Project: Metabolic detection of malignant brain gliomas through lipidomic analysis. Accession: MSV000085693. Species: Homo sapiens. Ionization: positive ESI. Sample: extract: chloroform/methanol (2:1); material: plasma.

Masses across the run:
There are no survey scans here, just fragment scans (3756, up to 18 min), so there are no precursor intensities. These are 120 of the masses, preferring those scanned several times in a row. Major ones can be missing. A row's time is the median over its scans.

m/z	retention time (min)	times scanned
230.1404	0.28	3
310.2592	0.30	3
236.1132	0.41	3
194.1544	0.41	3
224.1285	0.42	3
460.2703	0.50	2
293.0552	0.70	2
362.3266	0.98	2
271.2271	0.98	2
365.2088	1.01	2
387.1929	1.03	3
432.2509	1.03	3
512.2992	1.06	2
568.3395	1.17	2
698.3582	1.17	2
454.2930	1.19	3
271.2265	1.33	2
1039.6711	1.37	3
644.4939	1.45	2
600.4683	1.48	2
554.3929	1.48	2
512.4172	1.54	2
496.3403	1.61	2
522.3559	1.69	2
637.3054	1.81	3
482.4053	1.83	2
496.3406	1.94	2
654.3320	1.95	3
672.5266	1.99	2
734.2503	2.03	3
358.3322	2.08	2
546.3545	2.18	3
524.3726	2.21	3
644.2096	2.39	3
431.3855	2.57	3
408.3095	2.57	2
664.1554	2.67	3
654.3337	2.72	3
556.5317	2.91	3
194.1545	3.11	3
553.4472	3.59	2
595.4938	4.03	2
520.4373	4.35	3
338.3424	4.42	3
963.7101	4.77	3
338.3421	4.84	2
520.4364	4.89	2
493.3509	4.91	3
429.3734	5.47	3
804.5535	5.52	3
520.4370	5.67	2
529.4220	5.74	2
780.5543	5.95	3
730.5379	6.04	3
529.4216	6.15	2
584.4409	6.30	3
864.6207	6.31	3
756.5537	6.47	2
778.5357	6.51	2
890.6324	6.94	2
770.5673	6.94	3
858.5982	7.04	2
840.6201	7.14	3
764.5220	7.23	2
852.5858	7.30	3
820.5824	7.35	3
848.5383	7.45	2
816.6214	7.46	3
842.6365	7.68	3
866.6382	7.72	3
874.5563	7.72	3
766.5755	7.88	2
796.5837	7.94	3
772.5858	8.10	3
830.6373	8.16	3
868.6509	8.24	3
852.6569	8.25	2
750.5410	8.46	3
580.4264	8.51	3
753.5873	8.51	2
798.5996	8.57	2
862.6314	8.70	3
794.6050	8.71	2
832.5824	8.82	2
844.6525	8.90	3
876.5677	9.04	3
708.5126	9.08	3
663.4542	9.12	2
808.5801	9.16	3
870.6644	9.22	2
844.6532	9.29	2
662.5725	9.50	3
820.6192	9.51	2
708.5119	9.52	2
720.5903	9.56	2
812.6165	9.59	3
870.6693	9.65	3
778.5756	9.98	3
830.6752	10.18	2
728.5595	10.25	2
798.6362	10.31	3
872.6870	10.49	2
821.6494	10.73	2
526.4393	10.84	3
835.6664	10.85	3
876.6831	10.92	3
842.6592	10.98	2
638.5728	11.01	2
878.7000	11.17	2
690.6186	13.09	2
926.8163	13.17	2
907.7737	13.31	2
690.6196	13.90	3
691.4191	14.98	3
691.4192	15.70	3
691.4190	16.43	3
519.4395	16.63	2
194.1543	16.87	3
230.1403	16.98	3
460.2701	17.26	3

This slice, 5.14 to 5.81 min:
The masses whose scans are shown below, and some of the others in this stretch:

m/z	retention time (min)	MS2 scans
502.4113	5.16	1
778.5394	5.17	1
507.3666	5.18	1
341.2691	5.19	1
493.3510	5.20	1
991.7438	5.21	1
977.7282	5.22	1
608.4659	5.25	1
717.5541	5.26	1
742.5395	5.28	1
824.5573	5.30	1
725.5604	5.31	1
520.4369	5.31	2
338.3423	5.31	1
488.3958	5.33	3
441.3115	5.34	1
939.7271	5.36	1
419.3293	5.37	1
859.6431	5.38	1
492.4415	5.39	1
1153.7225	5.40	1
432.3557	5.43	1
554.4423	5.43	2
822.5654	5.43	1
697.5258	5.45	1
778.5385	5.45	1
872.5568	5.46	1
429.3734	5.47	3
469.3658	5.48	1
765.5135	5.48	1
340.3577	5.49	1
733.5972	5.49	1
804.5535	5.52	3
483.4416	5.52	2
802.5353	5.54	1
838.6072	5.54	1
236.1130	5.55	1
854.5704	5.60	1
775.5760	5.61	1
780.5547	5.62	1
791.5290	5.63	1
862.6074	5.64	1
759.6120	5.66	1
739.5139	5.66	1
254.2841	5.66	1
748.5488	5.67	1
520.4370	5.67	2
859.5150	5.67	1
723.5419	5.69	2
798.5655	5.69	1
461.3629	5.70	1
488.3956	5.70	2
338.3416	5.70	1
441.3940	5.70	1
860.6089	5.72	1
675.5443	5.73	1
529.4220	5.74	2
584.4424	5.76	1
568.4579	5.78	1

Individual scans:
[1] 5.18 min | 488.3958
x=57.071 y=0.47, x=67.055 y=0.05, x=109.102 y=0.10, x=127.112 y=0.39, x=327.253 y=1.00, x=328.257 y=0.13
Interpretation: Ion formula probably C27H54NO6+.
Peaks: 327.253 = C19H35O4+ loss of C8H19NO2 | 127.112 = C8H15O+ | 109.102 = C8H13+ | 67.055 = C5H7+ | 57.071 = C4H9+

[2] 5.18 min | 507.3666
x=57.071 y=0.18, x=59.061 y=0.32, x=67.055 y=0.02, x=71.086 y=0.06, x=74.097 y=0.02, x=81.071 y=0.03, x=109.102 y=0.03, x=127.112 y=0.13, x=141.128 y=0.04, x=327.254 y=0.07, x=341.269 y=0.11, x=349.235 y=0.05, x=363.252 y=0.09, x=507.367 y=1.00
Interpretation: The ion is C28H52NaO6+. Estimated probability 0.98. Likely class: Glycerolipids.
Peaks: 507.367 = C28H52NaO6+ precursor | 363.252 = C20H36NaO4+ loss of C8H16O2 | 349.235 = C19H34NaO4+ loss of C9H18O2 | 141.128 = C9H17O+ | 127.112 = C8H15O+ | 109.102 = C8H13+ | 81.071 = C6H9+ | 71.086 = C5H11+ | 67.055 = C5H7+ | 57.071 = C4H9+

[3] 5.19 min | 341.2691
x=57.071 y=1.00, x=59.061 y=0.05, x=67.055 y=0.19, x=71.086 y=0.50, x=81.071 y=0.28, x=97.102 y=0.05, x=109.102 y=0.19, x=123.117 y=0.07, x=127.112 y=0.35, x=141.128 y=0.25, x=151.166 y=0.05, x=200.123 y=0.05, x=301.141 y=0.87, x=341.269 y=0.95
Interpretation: The ion is C20H37O4+. Possibly formed in the source. Estimated probability 0.99.
Peaks: 341.269 = C20H37O4+ precursor | 141.128 = C9H17O+ | 127.112 = C8H15O+ | 123.117 = C9H15+ | 109.102 = C8H13+ | 97.102 = C7H13+ | 81.071 = C6H9+ | 71.086 = C5H11+ | 67.055 = C5H7+ | 57.071 = C4H9+

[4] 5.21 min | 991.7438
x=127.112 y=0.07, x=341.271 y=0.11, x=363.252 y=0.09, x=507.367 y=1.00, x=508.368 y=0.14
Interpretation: Ion formula probably C56H104NaO12+.
Peaks: 363.252 = C20H36NaO4+ | 341.271 = C20H37O4+ | 127.112 = C8H15O+

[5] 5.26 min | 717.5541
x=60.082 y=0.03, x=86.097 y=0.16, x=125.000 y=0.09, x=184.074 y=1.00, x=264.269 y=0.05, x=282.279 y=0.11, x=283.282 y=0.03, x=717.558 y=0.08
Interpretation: Ion formula probably C39H78N2O7P+.
Peaks: 717.558 = C39H78N2O7P+ precursor | 282.279 = C18H36NO+ | 264.269 = C18H34N+ | 184.074 = C5H15NO4P+ | 125.000 = C2H6O4P+ | 86.097 = C5H12N+

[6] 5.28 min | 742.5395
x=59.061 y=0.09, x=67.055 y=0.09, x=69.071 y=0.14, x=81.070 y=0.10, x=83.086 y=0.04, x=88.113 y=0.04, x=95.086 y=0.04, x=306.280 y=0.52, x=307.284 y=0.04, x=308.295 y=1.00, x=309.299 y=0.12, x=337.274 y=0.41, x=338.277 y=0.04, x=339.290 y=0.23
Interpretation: [M+H]+ of C41H76NO8P; a weak lead is LNAPE 18:1/N-18:2, CCCCCC=CCC=CCCCCCCCC(=O)NCCOP(=O)(O)OCC(O)COC(=O)CCCCCCCC=CCCCCCCCC or something close to it. Estimated probability 0.54.
Peaks: 339.290 = C21H39O3+ | 337.274 = C21H37O3+ | 308.295 = C20H38NO+ | 306.280 = C20H36NO+ | 95.086 = C7H11+ | 88.113 = C5H14N+ | 83.086 = C6H11+ | 81.070 = C6H9+ | 69.071 = C5H9+ | 67.055 = C5H7+

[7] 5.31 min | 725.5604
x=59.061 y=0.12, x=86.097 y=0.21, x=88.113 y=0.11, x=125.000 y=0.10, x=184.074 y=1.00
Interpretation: Likely the lipid SM 36:4;O2 (C41H77N2O6P, [M+H]+). Estimated probability 0.88.
Peaks: 184.074 = C5H15NO4P+ | 125.000 = C2H6O4P+ | 88.113 = C5H14N+ | 86.097 = C5H12N+ | 59.061 = C2H7N2+

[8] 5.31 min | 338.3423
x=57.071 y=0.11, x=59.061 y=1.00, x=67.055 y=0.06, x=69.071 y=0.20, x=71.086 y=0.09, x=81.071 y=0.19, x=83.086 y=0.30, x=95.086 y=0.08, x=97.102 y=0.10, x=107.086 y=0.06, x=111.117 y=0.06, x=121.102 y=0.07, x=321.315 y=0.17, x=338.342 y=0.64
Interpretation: The ion is C22H44NO+.

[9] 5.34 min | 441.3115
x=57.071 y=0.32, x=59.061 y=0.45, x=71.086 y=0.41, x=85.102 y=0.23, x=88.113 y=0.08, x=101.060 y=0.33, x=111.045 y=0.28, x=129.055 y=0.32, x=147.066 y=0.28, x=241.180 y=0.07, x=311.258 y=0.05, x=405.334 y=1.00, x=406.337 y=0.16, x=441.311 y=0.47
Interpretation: Low-mass fragments fit 101.060 C5H9O2+, 88.113 C5H14N+, 85.102 C6H13+, 71.086 C5H11+, 59.061 C2H7N2+, 57.071 C4H9+. Formula: undetermined. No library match.

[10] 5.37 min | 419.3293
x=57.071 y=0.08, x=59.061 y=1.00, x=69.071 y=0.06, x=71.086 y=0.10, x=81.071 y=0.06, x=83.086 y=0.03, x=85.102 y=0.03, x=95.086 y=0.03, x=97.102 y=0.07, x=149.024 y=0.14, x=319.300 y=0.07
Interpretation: Low-mass fragments fit 97.102 C7H13+, 81.071 C6H9+, 71.086 C5H11+, 69.071 C5H9+, 59.061 C2H7N2+, 57.071 C4H9+. Formula candidates: C25H43N2O3+ 0.15. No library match.

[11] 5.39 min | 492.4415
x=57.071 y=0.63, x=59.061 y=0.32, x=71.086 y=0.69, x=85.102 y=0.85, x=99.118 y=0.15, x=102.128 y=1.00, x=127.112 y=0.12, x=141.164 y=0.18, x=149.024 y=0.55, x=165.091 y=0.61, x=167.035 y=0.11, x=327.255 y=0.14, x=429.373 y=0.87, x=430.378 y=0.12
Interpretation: The ion is C31H58NO3+. Estimated probability 0.95.
Peaks: 429.373 = C29H49O2+ | 165.091 = C10H13O2+ | 141.164 = C10H21+ | 127.112 = C8H15O+ | 99.118 = C7H15+ | 85.102 = C6H13+ | 71.086 = C5H11+ | 57.071 = C4H9+

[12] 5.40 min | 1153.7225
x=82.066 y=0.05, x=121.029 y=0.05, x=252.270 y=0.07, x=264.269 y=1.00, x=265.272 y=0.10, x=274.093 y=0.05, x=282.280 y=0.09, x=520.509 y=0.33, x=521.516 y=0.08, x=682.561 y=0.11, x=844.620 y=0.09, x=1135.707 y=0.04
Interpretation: [M+H]+ of C57H104N2O21; a weak lead is GM3 d18:1/16:0, CCCCCCCCCCCCCC=CC(O)C(COC1OC(CO)C(OC2OC(CO)C(O)C(OC3(C(=O)O)CC(O)C(NC(C)=O)C(C(O)C(O)CO)O3)C2O)C(O)C1O)NC(=O)CCCCCCCCCCCCCCC or something close to it. Estimated probability 0.67.
Peaks: 844.620 = C46H86NO12+ | 682.561 = C40H76NO7+ | 282.280 = C18H36NO+ | 274.093 = C11H16NO7+ | 264.269 = C18H34N+ | 252.270 = C17H34N+ | 121.029 = C7H5O2+ | 82.066 = C5H8N+

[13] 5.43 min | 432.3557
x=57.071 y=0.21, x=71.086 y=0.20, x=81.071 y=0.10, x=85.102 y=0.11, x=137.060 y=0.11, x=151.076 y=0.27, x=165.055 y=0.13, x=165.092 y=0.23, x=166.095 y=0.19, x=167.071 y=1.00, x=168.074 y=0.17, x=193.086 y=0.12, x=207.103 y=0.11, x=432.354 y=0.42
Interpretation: Ion formula probably C28H47O3+. The selected precursor is its M+1 isotope peak. Estimated probability 0.69.

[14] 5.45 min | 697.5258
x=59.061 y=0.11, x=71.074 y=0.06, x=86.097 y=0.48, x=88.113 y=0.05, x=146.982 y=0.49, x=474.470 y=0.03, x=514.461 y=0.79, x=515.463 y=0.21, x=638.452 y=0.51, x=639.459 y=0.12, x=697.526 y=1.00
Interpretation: The ion is C37H75N2NaO6P+. Estimated probability 0.99.
Peaks: 697.526 = C37H75N2NaO6P+ precursor | 638.452 = C34H66NNaO6P+ loss of C3H9N | 514.461 = C32H61NNaO2+ loss of C5H14NO4P | 146.982 = C2H5NaO4P+ | 88.113 = C5H14N+ | 86.097 = C5H12N+ | 59.061 = C2H7N2+

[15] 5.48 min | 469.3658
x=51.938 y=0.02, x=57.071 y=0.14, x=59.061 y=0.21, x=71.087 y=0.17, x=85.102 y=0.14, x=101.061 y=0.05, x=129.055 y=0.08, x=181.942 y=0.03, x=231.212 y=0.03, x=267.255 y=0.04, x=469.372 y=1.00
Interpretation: Low-mass fragments fit 101.061 C5H9O2+, 85.102 C6H13+, 71.087 C5H11+, 59.061 C2H7N2+, 57.071 C4H9+. Formula candidates: C26H49N2O5+ 0.18. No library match.

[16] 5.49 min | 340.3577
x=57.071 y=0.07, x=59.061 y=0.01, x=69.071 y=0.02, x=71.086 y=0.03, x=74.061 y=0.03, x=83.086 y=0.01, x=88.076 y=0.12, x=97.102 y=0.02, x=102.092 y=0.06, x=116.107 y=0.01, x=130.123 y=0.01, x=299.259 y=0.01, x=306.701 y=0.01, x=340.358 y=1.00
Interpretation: [M+H]+ of C22H45NO; a weak lead is Docosanamide, CCCCCCCCCCCCCCCCCCCCCC(N)=O or something close to it. Estimated probability 0.64.
Peaks: 340.358 = C22H46NO+ precursor | 130.123 = C7H16NO+ | 116.107 = C6H14NO+ | 102.092 = C5H12NO+ | 97.102 = C7H13+ | 88.076 = C4H10NO+ | 83.086 = C6H11+ | 74.061 = C3H8NO+ | 71.086 = C5H11+ | 69.071 = C5H9+ | 57.071 = C4H9+

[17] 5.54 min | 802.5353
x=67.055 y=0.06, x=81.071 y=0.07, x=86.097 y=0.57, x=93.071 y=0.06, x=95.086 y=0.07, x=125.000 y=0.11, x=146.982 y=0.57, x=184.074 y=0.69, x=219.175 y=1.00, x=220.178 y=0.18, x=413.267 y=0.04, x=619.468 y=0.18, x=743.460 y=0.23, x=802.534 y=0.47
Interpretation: Likely the lipid PC 38:8 (C46H76NO8P, [M+H]+). A better scan would help confirm this. Estimated probability 0.77.
Peaks: 802.534 = C46H77NO8P+ precursor | 219.175 = C15H23O+ | 184.074 = C5H15NO4P+ | 125.000 = C2H6O4P+ | 95.086 = C7H11+ | 93.071 = C7H9+ | 86.097 = C5H12N+ | 81.071 = C6H9+ | 67.055 = C5H7+

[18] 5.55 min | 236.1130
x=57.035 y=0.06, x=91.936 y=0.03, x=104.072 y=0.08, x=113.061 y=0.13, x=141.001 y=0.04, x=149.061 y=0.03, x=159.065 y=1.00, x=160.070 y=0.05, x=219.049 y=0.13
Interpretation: Likely triacetin, CC(=O)OCC(COC(C)=O)OC(C)=O or a close isomer (C9H14O6, [M+NH4]+). Estimated probability 0.84.
Peaks: 159.065 = C7H11O4+ loss of C2H7NO2 | 113.061 = C6H9O2+ loss of C3H9NO4 | 57.035 = C3H5O+ loss of C6H13NO5
Chance of each structure for C9H14O6 [M+NH4]+: triacetin, CC(=O)OCC(COC(C)=O)OC(C)=O 42% | 1,1-diacetyloxypropan-2-yl acetate, CC(=O)OC(C)C(OC(C)=O)OC(C)=O 4% | not listed 54%

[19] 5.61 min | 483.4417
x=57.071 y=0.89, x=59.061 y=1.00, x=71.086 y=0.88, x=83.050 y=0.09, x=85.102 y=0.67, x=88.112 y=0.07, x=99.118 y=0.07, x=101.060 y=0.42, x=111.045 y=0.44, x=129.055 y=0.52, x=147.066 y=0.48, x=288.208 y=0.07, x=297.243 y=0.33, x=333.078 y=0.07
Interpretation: Likely formula C30H58O4 ([M+H]+, ion C30H59O4+). Estimated probability 0.98.
Peaks: 297.243 = C18H33O3+ loss of C12H26O | 147.066 = C6H11O4+ | 129.055 = C6H9O3+ | 111.045 = C6H7O2+ | 101.060 = C5H9O2+ | 99.118 = C7H15+ | 85.102 = C6H13+ | 83.050 = C5H7O+ | 71.086 = C5H11+ | 57.071 = C4H9+
Chance of each structure for C30H58O4 [M+H]+: bis(10-methylundecyl) hexanedioate, CC(C)CCCCCCCCCOC(=O)CCCCC(=O)OCCCCCCCCCC(C)C 24% | didodecyl hexanedioate, CCCCCCCCCCCCOC(=O)CCCCC(=O)OCCCCCCCCCCCC 9% | bis(2-ethyldecyl) hexanedioate, CCCCCCCCC(CC)COC(=O)CCCCC(=O)OCC(CC)CCCCCCCC 5% | bis(2-butyloctyl) hexanedioate, CCCCCCC(CCCC)COC(=O)CCCCC(=O)OCC(CCCC)CCCCCC 4% | not listed 58%

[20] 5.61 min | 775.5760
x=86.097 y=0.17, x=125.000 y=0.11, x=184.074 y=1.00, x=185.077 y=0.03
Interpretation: Likely formula C45H79N2O6P ([M+H]+, ion C45H80N2O6P+). Estimated probability 0.87.
Peaks: 184.074 = C5H15NO4P+ | 125.000 = C2H6O4P+ | 86.097 = C5H12N+

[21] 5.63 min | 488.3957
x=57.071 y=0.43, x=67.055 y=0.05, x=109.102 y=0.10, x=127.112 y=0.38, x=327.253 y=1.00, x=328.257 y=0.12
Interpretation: Ion formula probably C27H54NO6+.
Peaks: 327.253 = C19H35O4+ loss of C8H19NO2 | 127.112 = C8H15O+ | 109.102 = C8H13+ | 67.055 = C5H7+ | 57.071 = C4H9+

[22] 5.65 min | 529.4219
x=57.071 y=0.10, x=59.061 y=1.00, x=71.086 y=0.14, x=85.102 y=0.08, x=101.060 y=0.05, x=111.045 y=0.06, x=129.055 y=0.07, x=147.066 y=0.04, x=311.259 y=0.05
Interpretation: Ion formula probably C29H57N2O6+. This ion alone may not settle the call. Estimated probability 0.89.
Peaks: 311.259 = C19H35O3+ | 129.055 = C6H9O3+ | 111.045 = C6H7O2+ | 101.060 = C5H9O2+ | 85.102 = C6H13+ | 71.086 = C5H11+ | 59.061 = C2H7N2+ | 57.071 = C4H9+

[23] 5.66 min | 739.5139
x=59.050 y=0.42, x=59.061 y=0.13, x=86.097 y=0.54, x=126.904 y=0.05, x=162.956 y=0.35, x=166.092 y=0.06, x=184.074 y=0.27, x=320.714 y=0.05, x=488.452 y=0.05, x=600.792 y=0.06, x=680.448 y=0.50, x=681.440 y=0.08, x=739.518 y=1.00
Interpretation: Low-mass fragments fit 86.097 C5H12N+, 59.061 C2H7N2+, 59.050 C3H7O+. Formula: undetermined. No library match.

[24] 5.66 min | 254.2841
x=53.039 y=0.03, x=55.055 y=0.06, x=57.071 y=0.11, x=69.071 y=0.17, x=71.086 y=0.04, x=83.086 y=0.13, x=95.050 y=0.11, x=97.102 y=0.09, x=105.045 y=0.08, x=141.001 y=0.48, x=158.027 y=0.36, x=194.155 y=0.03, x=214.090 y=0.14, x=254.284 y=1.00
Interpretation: Low-mass fragments fit 97.102 C7H13+, 83.086 C6H11+, 71.086 C5H11+, 69.071 C5H9+, 57.071 C4H9+, 55.055 C4H7+, 53.039 C4H5+. Formula: undetermined. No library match.

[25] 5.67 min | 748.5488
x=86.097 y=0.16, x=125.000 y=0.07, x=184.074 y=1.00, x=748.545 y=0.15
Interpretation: Likely the lipid PC 32:1;O (C40H78NO9P, [M+H]+). Estimated probability 0.81.
Peaks: 748.545 = C40H79NO9P+ precursor | 184.074 = C5H15NO4P+ | 125.000 = C2H6O4P+ | 86.097 = C5H12N+

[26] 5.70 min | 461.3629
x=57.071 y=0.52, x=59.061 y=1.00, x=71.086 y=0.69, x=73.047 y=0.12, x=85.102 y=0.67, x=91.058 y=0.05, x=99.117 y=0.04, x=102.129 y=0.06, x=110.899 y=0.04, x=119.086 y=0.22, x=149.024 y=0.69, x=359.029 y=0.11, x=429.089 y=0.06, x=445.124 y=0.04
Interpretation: The ion is C29H49O4+. Estimated probability 1.00.
Peaks: 149.024 = C8H5O3+ | 119.086 = C9H11+ | 99.117 = C7H15+ | 85.102 = C6H13+ | 71.086 = C5H11+ | 57.071 = C4H9+

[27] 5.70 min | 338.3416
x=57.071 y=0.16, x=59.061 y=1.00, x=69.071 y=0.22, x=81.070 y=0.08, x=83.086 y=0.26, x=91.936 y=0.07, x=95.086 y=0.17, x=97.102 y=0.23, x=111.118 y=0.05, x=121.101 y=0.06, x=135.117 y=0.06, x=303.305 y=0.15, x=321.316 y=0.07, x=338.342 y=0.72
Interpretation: The ion is C22H44NO+. Estimated probability 0.97.
Peaks: 338.342 = C22H44NO+ precursor | 321.316 = C22H41O+ loss of NH3 | 303.305 = C22H39+ loss of H2O + NH3 | 135.117 = C10H15+ | 121.101 = C9H13+ | 111.118 = C8H15+ | 97.102 = C7H13+ | 95.086 = C7H11+ | 83.086 = C6H11+ | 81.070 = C6H9+ | 69.071 = C5H9+ | 57.071 = C4H9+

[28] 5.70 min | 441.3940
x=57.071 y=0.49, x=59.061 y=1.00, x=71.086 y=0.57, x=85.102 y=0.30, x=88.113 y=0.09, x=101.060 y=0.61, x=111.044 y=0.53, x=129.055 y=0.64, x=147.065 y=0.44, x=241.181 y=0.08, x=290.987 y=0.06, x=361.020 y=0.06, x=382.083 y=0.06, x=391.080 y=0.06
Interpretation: Likely formula C27H52O4 ([M+H]+, ion C27H53O4+). Estimated probability 0.90.
Peaks: 241.181 = C14H25O3+ | 147.065 = C6H11O4+ | 129.055 = C6H9O3+ | 111.044 = C6H7O2+ | 101.060 = C5H9O2+ | 85.102 = C6H13+ | 71.086 = C5H11+ | 57.071 = C4H9+
Chance of each structure for C27H52O4 [M+H]+: CCCCCCCCCCCCCOC(=O)CCCCC(=O)OCCCCCCCC (in silico) 14% | not listed 86%

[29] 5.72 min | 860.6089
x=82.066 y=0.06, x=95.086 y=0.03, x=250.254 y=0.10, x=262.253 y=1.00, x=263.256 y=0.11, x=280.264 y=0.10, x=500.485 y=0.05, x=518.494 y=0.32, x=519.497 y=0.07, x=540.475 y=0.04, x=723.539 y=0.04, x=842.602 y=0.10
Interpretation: A weak lead: Hex2Cer 34:2;O2, C46H85NO13, [M+H]+. Estimated probability 0.78.
Peaks: 842.602 = C46H84NO12+ loss of H2O | 518.494 = C34H64NO2+ | 500.485 = C34H62NO+ | 280.264 = C18H34NO+ | 262.253 = C18H32N+ | 250.254 = C17H32N+ | 82.066 = C5H8N+

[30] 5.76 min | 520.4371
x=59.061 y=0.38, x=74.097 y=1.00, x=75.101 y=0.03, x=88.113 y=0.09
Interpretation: Low-mass fragments fit 88.113 C5H14N+, 74.097 C4H12N+, 59.061 C2H7N2+. Formula: undetermined. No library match.

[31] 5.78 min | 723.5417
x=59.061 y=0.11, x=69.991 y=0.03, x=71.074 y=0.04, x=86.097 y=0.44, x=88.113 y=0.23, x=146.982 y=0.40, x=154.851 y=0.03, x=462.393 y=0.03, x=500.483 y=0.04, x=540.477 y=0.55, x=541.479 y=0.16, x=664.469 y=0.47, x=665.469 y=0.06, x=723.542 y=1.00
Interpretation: [M+Na]+ of SM 34:2;O2, C39H77N2O6P. Estimated probability 0.98.
Peaks: 723.542 = C39H77N2NaO6P+ precursor | 664.469 = C36H68NNaO6P+ loss of C3H9N | 540.477 = C34H63NNaO2+ loss of C5H14NO4P | 462.393 = C27H53NNaO3+ | 146.982 = C2H5NaO4P+ | 88.113 = C5H14N+ | 86.097 = C5H12N+ | 59.061 = C2H7N2+

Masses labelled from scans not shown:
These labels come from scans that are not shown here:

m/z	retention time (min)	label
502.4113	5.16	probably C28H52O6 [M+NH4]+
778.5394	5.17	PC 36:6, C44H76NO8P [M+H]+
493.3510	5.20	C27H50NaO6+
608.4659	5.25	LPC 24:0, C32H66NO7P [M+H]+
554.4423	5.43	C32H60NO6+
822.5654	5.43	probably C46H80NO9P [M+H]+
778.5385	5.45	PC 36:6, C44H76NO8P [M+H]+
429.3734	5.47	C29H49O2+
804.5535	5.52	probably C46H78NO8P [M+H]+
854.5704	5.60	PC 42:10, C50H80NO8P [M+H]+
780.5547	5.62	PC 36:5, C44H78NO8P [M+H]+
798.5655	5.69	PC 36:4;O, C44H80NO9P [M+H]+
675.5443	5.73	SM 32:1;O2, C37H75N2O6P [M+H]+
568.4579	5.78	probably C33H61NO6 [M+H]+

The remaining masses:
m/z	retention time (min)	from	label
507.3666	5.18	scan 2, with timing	probably [M+Na]+ of the molecule that gives 502.4113 (C28H52O6)
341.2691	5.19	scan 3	C20H37O4+
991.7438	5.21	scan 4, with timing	probably [2M+Na]+ of the molecule that gives 502.4113 (C28H52O6)
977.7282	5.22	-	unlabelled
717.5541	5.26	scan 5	tentatively C39H78N2O7P+
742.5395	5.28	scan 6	tentatively LNAPE 18:1/N-18:2 or an isomer, C41H76NO8P [M+H]+
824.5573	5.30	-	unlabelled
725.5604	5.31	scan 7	likely SM 36:4;O2, C41H77N2O6P [M+H]+
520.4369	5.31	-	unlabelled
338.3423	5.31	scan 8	probably C22H44NO+
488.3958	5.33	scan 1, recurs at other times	tentatively C27H54NO6+ (perhaps background, or a peak's tail)
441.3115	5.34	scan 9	unlabelled
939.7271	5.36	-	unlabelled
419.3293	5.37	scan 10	unlabelled
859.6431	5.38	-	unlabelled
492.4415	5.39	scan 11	C31H58NO3+
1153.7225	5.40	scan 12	tentatively GM3 d18:1/16:0 or an isomer, C57H104N2O21 [M+H]+
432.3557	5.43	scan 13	perhaps an isotope peak of C28H47O3+
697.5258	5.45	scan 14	C37H75N2NaO6P+
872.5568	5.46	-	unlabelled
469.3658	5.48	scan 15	unlabelled
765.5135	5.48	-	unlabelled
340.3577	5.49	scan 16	tentatively Docosanamide or an isomer, C22H45NO [M+H]+, usually a lab contaminant
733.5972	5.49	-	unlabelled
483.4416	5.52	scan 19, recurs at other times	probably C30H58O4 [M+H]+ (perhaps background, or a peak's tail)
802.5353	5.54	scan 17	likely PC 38:8, C46H76NO8P [M+H]+
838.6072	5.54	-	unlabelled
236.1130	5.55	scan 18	likely triacetin or an isomer, C9H14O6 [M+NH4]+
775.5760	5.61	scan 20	probably C45H79N2O6P [M+H]+
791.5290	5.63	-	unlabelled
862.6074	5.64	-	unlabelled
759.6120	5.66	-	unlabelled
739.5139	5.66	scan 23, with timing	probably [M+K]+ of the molecule that gives 723.5419 (SM 34:2;O2)
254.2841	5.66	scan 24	unlabelled
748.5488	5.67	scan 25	likely PC 32:1;O, C40H78NO9P [M+H]+
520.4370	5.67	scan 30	unlabelled
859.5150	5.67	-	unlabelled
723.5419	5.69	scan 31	SM 34:2;O2, C39H77N2O6P [M+Na]+
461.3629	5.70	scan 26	C29H49O4+
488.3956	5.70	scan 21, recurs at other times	tentatively C27H54NO6+ (perhaps background, or a peak's tail)
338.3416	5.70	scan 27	C22H44NO+
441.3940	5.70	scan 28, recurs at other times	probably C27H52O4 [M+H]+ (perhaps background, or a peak's tail)
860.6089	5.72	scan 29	tentatively Hex2Cer 34:2;O2, C46H85NO13 [M+H]+
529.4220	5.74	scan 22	tentatively C29H57N2O6+
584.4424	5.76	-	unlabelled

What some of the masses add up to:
- At 5.16 min, 3 masses probably come from one molecule, C28H52O6: 502.4113 [M+NH4]+, 507.3666 [M+Na]+ and 991.7438 [2M+Na]+.
- At 5.69 min, 2 masses probably come from one molecule, SM 34:2;O2 (C39H77N2O6P): 723.5419 [M+Na]+ and 739.5139 [M+K]+.